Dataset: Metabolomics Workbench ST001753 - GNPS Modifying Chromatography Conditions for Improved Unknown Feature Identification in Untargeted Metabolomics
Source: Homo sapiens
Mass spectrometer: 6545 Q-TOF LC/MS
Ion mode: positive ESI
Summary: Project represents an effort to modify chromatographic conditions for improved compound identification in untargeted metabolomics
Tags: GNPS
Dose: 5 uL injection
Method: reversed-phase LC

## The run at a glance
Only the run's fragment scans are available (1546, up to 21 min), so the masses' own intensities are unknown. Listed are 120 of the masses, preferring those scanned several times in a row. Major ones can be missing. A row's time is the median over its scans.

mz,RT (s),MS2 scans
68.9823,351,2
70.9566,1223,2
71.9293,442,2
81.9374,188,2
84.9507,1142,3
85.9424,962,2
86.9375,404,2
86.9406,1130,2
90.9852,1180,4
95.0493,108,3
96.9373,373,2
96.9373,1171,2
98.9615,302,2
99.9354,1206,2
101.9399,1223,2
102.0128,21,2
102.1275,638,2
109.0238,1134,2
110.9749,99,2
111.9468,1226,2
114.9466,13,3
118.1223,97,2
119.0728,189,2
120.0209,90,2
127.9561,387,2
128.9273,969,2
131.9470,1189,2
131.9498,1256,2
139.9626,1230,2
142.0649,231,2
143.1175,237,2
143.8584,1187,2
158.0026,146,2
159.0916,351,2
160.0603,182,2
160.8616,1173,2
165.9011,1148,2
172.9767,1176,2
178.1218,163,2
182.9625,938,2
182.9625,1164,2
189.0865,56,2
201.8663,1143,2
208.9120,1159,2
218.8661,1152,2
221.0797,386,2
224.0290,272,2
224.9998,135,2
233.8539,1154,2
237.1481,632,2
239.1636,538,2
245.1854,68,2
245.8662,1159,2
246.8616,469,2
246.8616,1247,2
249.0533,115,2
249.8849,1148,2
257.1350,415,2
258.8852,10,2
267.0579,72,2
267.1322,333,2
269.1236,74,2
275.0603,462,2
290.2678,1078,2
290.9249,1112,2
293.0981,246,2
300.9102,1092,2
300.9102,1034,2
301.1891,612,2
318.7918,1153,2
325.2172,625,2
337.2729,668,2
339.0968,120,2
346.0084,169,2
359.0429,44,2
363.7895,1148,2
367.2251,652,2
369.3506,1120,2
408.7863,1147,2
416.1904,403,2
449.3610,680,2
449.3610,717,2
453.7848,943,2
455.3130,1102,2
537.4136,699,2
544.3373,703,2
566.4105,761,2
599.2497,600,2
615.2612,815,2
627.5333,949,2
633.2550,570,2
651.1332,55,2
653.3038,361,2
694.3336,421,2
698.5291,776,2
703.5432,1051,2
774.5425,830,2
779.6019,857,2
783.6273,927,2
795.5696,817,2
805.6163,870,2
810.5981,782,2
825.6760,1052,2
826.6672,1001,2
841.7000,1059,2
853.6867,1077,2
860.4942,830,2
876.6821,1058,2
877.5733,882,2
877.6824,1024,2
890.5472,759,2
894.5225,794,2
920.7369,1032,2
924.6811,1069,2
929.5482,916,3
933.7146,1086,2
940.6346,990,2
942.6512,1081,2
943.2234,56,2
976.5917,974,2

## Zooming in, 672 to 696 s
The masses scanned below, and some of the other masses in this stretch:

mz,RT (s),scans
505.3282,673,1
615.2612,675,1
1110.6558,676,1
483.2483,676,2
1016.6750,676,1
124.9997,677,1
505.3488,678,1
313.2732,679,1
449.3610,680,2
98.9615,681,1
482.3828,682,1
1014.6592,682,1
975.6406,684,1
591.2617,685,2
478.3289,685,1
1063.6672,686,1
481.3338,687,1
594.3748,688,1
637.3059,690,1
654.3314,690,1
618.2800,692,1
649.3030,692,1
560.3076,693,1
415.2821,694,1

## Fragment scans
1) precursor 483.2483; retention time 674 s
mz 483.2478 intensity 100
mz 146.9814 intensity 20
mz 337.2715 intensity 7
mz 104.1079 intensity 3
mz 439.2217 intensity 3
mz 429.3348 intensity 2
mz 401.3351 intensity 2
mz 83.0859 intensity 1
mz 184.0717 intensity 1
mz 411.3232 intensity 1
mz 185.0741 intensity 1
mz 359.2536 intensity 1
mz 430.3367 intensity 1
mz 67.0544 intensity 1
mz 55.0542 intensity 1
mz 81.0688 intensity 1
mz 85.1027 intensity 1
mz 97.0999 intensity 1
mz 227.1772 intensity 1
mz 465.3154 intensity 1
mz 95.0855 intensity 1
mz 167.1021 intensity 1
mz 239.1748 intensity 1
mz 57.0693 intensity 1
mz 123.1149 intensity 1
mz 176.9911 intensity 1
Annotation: Ion formula probably C23H41NaO7P+. This ion alone may not settle the call. (p = 0.75).
Peak formulas, by exact mass:
- 55.0542 C4H7+
- 67.0544 C5H7+
- 81.0688 C6H9+
- 83.0859 C6H11+
- 97.0999 C7H13+
- 146.9814 C2H5NaO4P+
- 359.2536 C21H36NaO3+
- 483.2478 C23H41NaO7P+ (precursor)

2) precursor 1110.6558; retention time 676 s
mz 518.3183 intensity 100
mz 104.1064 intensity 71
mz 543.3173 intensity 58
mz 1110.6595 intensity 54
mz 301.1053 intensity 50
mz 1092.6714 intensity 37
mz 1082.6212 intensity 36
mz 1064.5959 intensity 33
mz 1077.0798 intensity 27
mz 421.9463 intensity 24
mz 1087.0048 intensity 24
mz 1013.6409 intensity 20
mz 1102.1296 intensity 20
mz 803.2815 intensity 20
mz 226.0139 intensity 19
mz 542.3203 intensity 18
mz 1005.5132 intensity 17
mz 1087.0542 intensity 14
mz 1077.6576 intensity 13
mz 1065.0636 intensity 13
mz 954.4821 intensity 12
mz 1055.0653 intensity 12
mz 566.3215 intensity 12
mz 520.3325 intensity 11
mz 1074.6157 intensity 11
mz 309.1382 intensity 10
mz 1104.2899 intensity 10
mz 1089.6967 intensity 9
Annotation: Neutral losses: C2H4 to 1082.6212. Low-mass fragments fit 104.1064 C5H14NO+. Commonly read as 104.1064 (choline), though other structures fit.

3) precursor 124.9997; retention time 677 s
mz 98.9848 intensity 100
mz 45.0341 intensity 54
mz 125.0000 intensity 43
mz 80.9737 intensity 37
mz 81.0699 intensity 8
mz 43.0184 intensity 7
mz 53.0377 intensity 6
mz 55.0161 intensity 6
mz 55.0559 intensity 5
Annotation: Ion C2H6O4P+, likely [M+H]+ of C2H5O4P; structure open. (p = 0.73).
Peak formulas, by exact mass:
- 43.0184 C2H3O+ loss of H3O3P
- 45.0341 C2H5O+ loss of HPO3
- 80.9737 H2O3P+ loss of C2H4O
- 98.9848 H4O4P+ loss of C2H2
- 125.0000 C2H6O4P+ (precursor)
Chance of each structure:
- 0.22 O=P1(O)OCCO1 as [M+H]+
- 0.08 2-Hydroxyethyl phosphate, O=P(O)(O)OCCO as [M+H-H2O]+
- 0.70 none of these

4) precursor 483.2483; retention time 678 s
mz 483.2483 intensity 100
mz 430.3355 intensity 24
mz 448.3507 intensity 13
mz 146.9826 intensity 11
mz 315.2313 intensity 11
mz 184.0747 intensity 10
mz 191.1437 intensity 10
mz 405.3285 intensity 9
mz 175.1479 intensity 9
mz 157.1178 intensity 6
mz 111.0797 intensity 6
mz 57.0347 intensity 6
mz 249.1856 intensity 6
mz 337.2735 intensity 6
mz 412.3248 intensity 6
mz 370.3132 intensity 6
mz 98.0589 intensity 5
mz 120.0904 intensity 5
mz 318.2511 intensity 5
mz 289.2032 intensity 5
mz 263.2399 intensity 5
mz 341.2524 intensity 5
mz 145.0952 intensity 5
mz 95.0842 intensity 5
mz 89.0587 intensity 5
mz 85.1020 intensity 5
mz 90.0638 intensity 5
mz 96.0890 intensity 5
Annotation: Low-mass fragments fit 145.0952 C6H13N2O2+, 89.0587 C4H9O2+. Commonly read as 89.0587 (polyethylene glycol unit), though other structures fit.

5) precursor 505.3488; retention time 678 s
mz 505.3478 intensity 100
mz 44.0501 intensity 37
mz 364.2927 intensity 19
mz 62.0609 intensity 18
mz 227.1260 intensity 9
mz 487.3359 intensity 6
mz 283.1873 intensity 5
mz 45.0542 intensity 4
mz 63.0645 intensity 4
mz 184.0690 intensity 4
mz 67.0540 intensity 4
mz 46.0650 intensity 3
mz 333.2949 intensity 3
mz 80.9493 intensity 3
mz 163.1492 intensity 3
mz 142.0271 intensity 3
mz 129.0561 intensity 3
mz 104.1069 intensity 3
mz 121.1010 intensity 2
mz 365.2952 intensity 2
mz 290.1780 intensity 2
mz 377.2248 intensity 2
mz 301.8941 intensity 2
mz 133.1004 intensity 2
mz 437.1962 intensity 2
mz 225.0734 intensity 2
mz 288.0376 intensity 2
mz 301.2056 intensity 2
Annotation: Neutral losses: H2O to 487.3359. Low-mass fragments fit 133.1004 C10H13+, 121.1010 C9H13+, 104.1069 C5H14NO+, 67.0540 C5H7+, 62.0609 C2H8NO+, 46.0650 C2H8N+, 44.0501 C2H6N+.

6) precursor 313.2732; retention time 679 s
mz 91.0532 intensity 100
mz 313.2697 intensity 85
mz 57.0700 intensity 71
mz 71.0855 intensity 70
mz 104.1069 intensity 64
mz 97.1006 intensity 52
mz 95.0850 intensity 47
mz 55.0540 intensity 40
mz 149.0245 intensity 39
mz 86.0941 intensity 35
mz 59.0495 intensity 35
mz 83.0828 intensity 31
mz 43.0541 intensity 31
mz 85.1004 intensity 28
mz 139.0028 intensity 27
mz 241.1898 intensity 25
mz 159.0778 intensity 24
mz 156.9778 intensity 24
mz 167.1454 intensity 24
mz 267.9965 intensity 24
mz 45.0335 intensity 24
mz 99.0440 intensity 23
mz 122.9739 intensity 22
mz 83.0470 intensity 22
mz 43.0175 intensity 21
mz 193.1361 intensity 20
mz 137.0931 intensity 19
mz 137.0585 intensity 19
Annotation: Ion formula probably C19H37O3+.

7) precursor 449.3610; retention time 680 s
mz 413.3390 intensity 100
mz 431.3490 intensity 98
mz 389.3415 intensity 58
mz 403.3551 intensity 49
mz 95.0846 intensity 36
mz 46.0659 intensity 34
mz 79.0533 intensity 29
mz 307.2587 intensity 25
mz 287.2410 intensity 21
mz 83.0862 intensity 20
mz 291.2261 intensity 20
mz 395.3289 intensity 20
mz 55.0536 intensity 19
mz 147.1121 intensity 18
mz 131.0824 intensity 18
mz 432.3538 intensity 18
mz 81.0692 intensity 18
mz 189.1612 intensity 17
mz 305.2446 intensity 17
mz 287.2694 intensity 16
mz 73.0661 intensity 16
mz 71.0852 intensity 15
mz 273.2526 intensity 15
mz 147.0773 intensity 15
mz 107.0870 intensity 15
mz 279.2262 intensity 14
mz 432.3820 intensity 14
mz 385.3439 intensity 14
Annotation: Ion formula probably C28H49O4+. A better scan would help confirm this. (p = 0.85).
Peak formulas, by exact mass:
- 55.0536 C4H7+
- 71.0852 C5H11+
- 79.0533 C6H7+
- 81.0692 C6H9+
- 83.0862 C6H11+
- 95.0846 C7H11+
- 189.1612 C14H21+
- 305.2446 C20H33O2+
- 385.3439 C27H45O+ loss of CH2O2 + H2O
- 389.3415 C26H45O2+ loss of C2H4O2
- 395.3289 C28H43O+ loss of 3 H2O
- 403.3551 C27H47O2+ loss of CH2O2
- 413.3390 C28H45O2+ loss of 2 H2O
- 431.3490 C28H47O3+ loss of H2O
Chance of each structure for C28H48O4 [M+H]+:
- 0.16 Typhasterol, CC(C)C(C)C(O)C(O)C(C)C1CCC2C3CC(=O)C4CC(O)CCC4(C)C3CCC12C
- 0.84 none of these

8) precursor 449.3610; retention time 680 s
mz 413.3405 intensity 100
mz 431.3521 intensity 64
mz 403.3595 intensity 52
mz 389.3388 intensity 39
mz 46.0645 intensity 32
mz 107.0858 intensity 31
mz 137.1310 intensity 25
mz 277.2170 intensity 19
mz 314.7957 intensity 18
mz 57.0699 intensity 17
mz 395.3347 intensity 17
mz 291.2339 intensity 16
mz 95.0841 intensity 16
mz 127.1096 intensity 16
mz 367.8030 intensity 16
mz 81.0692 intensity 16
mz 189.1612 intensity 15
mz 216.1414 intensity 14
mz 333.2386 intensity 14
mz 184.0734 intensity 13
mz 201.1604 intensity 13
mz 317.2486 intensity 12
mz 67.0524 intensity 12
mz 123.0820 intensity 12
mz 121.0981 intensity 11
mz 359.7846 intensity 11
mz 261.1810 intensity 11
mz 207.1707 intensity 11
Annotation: Ion formula probably C28H49O4+.

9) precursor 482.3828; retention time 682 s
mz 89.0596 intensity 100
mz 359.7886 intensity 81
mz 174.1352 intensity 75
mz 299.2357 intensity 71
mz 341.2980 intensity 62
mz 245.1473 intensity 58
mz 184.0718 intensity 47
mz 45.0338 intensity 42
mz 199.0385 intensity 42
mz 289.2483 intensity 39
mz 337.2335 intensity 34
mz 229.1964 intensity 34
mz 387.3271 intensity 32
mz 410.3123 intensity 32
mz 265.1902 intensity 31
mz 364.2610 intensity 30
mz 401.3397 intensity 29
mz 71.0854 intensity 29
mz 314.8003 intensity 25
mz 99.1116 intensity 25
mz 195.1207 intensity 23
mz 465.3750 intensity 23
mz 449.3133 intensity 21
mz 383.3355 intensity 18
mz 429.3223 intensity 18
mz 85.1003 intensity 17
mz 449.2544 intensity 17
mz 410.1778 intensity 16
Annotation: Low-mass fragments fit 89.0596 C4H9O2+, 85.1003 C6H13+, 71.0854 C5H11+, 45.0338 C2H5O+. Commonly read as 89.0596 (polyethylene glycol unit), though other structures fit.

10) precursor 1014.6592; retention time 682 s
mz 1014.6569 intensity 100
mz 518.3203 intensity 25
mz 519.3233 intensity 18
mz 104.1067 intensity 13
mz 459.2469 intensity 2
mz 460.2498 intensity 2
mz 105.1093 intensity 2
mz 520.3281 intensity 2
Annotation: Ion formula probably C48H100N2NaO14P2+. What was isolated is the M+1 isotope of that ion. (p = 0.51)

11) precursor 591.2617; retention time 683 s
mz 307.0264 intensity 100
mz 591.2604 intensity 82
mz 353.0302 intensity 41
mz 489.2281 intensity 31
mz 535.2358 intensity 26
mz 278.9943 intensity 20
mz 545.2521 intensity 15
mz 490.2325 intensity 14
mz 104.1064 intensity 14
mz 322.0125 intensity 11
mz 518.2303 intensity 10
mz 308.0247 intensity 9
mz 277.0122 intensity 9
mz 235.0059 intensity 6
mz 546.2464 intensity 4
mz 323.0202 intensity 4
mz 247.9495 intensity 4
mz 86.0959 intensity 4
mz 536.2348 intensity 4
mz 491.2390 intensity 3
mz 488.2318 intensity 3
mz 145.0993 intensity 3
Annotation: Neutral losses: CH2O2 to 545.2521. Low-mass fragments fit 104.1064 C5H14NO+.

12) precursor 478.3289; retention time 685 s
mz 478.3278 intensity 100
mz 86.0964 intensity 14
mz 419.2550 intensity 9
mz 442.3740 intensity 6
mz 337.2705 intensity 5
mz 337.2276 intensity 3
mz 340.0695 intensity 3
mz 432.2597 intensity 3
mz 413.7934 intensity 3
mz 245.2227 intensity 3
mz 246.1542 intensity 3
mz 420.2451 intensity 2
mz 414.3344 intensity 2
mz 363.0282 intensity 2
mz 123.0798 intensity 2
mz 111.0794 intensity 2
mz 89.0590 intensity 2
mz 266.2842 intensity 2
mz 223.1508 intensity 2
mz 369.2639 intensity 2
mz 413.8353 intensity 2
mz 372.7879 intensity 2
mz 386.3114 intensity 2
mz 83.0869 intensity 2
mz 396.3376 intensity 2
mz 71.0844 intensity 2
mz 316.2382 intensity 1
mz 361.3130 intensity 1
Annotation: Neutral losses: C3H9N to 419.2550. Low-mass fragments fit 89.0590 C4H9O2+, 86.0964 C5H12N+, 71.0844 C5H11+. Commonly read as 89.0590 (polyethylene glycol unit), 86.0964 (leucine or isoleucine immonium), though other structures fit.

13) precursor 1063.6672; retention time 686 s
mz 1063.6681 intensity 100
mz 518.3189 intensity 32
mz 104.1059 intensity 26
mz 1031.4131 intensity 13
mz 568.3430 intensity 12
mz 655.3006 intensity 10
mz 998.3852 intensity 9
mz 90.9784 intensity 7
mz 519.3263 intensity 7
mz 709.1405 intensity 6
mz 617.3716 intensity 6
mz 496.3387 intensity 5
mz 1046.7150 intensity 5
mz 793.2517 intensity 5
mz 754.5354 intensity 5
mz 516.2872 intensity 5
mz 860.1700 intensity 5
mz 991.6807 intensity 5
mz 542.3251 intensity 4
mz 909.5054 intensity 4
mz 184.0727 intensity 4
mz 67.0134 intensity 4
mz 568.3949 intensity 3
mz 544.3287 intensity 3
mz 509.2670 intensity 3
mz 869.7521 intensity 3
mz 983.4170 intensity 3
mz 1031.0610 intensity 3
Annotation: Ion formula probably C52H100N2NaO14P2+. What was isolated is the M+2 isotope of that ion. (p = 0.61)

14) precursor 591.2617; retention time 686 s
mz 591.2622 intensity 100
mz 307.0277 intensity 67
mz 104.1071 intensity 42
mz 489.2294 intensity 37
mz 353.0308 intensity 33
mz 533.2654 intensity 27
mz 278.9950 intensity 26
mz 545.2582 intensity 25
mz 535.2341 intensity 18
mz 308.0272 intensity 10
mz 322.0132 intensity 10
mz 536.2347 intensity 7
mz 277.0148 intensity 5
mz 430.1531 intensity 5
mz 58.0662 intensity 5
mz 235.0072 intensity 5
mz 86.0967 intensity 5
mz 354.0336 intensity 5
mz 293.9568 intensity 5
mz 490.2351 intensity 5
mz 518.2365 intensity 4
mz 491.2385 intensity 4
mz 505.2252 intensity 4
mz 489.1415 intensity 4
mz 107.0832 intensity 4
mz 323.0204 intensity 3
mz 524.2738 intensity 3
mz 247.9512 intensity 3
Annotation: Low-mass fragments fit 104.1071 C5H14NO+, 86.0967 C5H12N+. Commonly read as 104.1071 (choline), though other structures fit.

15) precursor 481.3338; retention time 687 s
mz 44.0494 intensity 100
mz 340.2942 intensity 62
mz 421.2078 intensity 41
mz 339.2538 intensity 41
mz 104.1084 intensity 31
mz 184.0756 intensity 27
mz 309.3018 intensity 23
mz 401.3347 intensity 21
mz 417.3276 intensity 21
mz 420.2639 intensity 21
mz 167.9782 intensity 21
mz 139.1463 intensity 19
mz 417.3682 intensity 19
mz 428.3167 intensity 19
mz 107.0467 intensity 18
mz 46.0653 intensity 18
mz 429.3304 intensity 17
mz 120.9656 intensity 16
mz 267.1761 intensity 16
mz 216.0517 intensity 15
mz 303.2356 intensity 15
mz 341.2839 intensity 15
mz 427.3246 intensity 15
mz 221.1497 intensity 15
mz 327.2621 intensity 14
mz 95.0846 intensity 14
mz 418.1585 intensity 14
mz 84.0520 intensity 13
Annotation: Low-mass fragments fit 139.1463 C10H19+, 95.0846 C7H11+, 46.0653 C2H8N+, 44.0494 C2H6N+.

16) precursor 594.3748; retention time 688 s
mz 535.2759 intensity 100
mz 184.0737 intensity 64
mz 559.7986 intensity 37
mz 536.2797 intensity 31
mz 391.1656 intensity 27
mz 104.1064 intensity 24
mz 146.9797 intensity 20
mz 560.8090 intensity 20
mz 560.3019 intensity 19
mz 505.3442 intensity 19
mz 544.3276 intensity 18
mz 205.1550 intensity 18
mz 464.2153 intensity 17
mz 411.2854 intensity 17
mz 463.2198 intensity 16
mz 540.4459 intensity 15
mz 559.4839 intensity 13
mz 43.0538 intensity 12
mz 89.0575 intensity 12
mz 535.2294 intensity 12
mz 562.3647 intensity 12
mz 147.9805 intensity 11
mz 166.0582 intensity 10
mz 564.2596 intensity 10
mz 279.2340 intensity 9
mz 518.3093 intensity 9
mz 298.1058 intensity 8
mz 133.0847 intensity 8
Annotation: Low-mass fragments fit 104.1064 C5H14NO+, 43.0538 C3H7+. Commonly read as 104.1064 (choline), though other structures fit.

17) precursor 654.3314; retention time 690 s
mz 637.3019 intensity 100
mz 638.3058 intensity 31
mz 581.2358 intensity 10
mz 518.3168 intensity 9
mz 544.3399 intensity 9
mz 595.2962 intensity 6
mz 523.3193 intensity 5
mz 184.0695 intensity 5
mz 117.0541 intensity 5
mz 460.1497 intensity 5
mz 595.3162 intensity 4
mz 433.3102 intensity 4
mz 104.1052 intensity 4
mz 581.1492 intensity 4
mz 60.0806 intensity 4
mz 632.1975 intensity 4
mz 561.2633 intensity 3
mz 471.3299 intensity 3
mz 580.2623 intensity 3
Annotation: Ion formula probably C33H54NO8P2+. The call may need more than this one scan. (p = 0.53).
Peak formulas, by exact mass:
- 117.0541 C5H9O3+
- 518.3168 C26H50NO5P2+
- 581.2358 C29H43O8P2+ loss of C4H11N
- 637.3019 C33H51O8P2+ loss of NH3
Chance of each structure for C33H50O8P2 [M+NH4]+:
- 0.25 CC(C)(C)c1ccc(OP2(=O)OCC3(CO2)COP(=O)(Oc2ccc(C(C)(C)C)cc2C(C)(C)C)OC3)c(C(C)(C)C)c1
- 0.75 none of these

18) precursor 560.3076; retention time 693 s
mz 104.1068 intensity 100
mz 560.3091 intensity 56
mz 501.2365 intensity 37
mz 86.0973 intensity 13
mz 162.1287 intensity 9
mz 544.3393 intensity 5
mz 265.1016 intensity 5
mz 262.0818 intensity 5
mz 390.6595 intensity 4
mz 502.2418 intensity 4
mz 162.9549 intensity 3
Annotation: Likely the lipid LPC 18:1 (C26H52NO7P, [M+K]+). (p = 0.85).
Peak formulas, by exact mass:
- 104.1068 C5H14NO+
- 501.2365 C23H43KO7P+ loss of C3H9N
- 560.3091 C26H52KNO7P+ (precursor)

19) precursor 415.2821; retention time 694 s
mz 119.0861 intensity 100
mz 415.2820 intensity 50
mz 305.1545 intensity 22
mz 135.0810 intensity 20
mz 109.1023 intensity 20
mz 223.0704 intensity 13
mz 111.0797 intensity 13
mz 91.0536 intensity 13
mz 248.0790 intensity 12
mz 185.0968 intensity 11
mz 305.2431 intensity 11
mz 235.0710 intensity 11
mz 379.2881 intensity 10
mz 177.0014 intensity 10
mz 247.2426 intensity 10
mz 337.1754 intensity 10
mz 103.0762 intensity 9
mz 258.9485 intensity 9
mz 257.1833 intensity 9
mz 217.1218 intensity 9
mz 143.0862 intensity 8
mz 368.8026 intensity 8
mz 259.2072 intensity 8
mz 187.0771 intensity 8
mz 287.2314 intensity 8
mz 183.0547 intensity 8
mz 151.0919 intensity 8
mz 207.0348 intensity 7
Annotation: Ion formula probably C24H40NaO4+. This ion alone may not settle the call.

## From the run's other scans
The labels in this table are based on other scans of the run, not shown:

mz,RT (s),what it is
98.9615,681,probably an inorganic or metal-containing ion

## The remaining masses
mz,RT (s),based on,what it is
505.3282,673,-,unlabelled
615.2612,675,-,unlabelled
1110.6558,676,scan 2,unlabelled
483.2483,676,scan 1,tentatively C23H41NaO7P+
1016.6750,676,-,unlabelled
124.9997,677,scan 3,probably C2H5O4P [M+H]+
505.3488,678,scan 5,unlabelled
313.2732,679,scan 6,tentatively C19H37O3+
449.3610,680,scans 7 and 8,tentatively C28H49O4+
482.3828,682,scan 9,unlabelled
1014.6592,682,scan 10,perhaps an isotope peak of C48H100N2NaO14P2+
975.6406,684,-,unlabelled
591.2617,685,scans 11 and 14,unlabelled
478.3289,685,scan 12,unlabelled
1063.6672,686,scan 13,perhaps an isotope peak of C52H100N2NaO14P2+
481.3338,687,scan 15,unlabelled
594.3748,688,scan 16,unlabelled
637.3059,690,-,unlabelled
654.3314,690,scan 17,tentatively C33H54NO8P2+
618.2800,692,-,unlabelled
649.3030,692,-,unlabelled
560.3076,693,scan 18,"likely LPC 18:1, C26H52NO7P [M+K]+"
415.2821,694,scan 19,tentatively C24H40NaO4+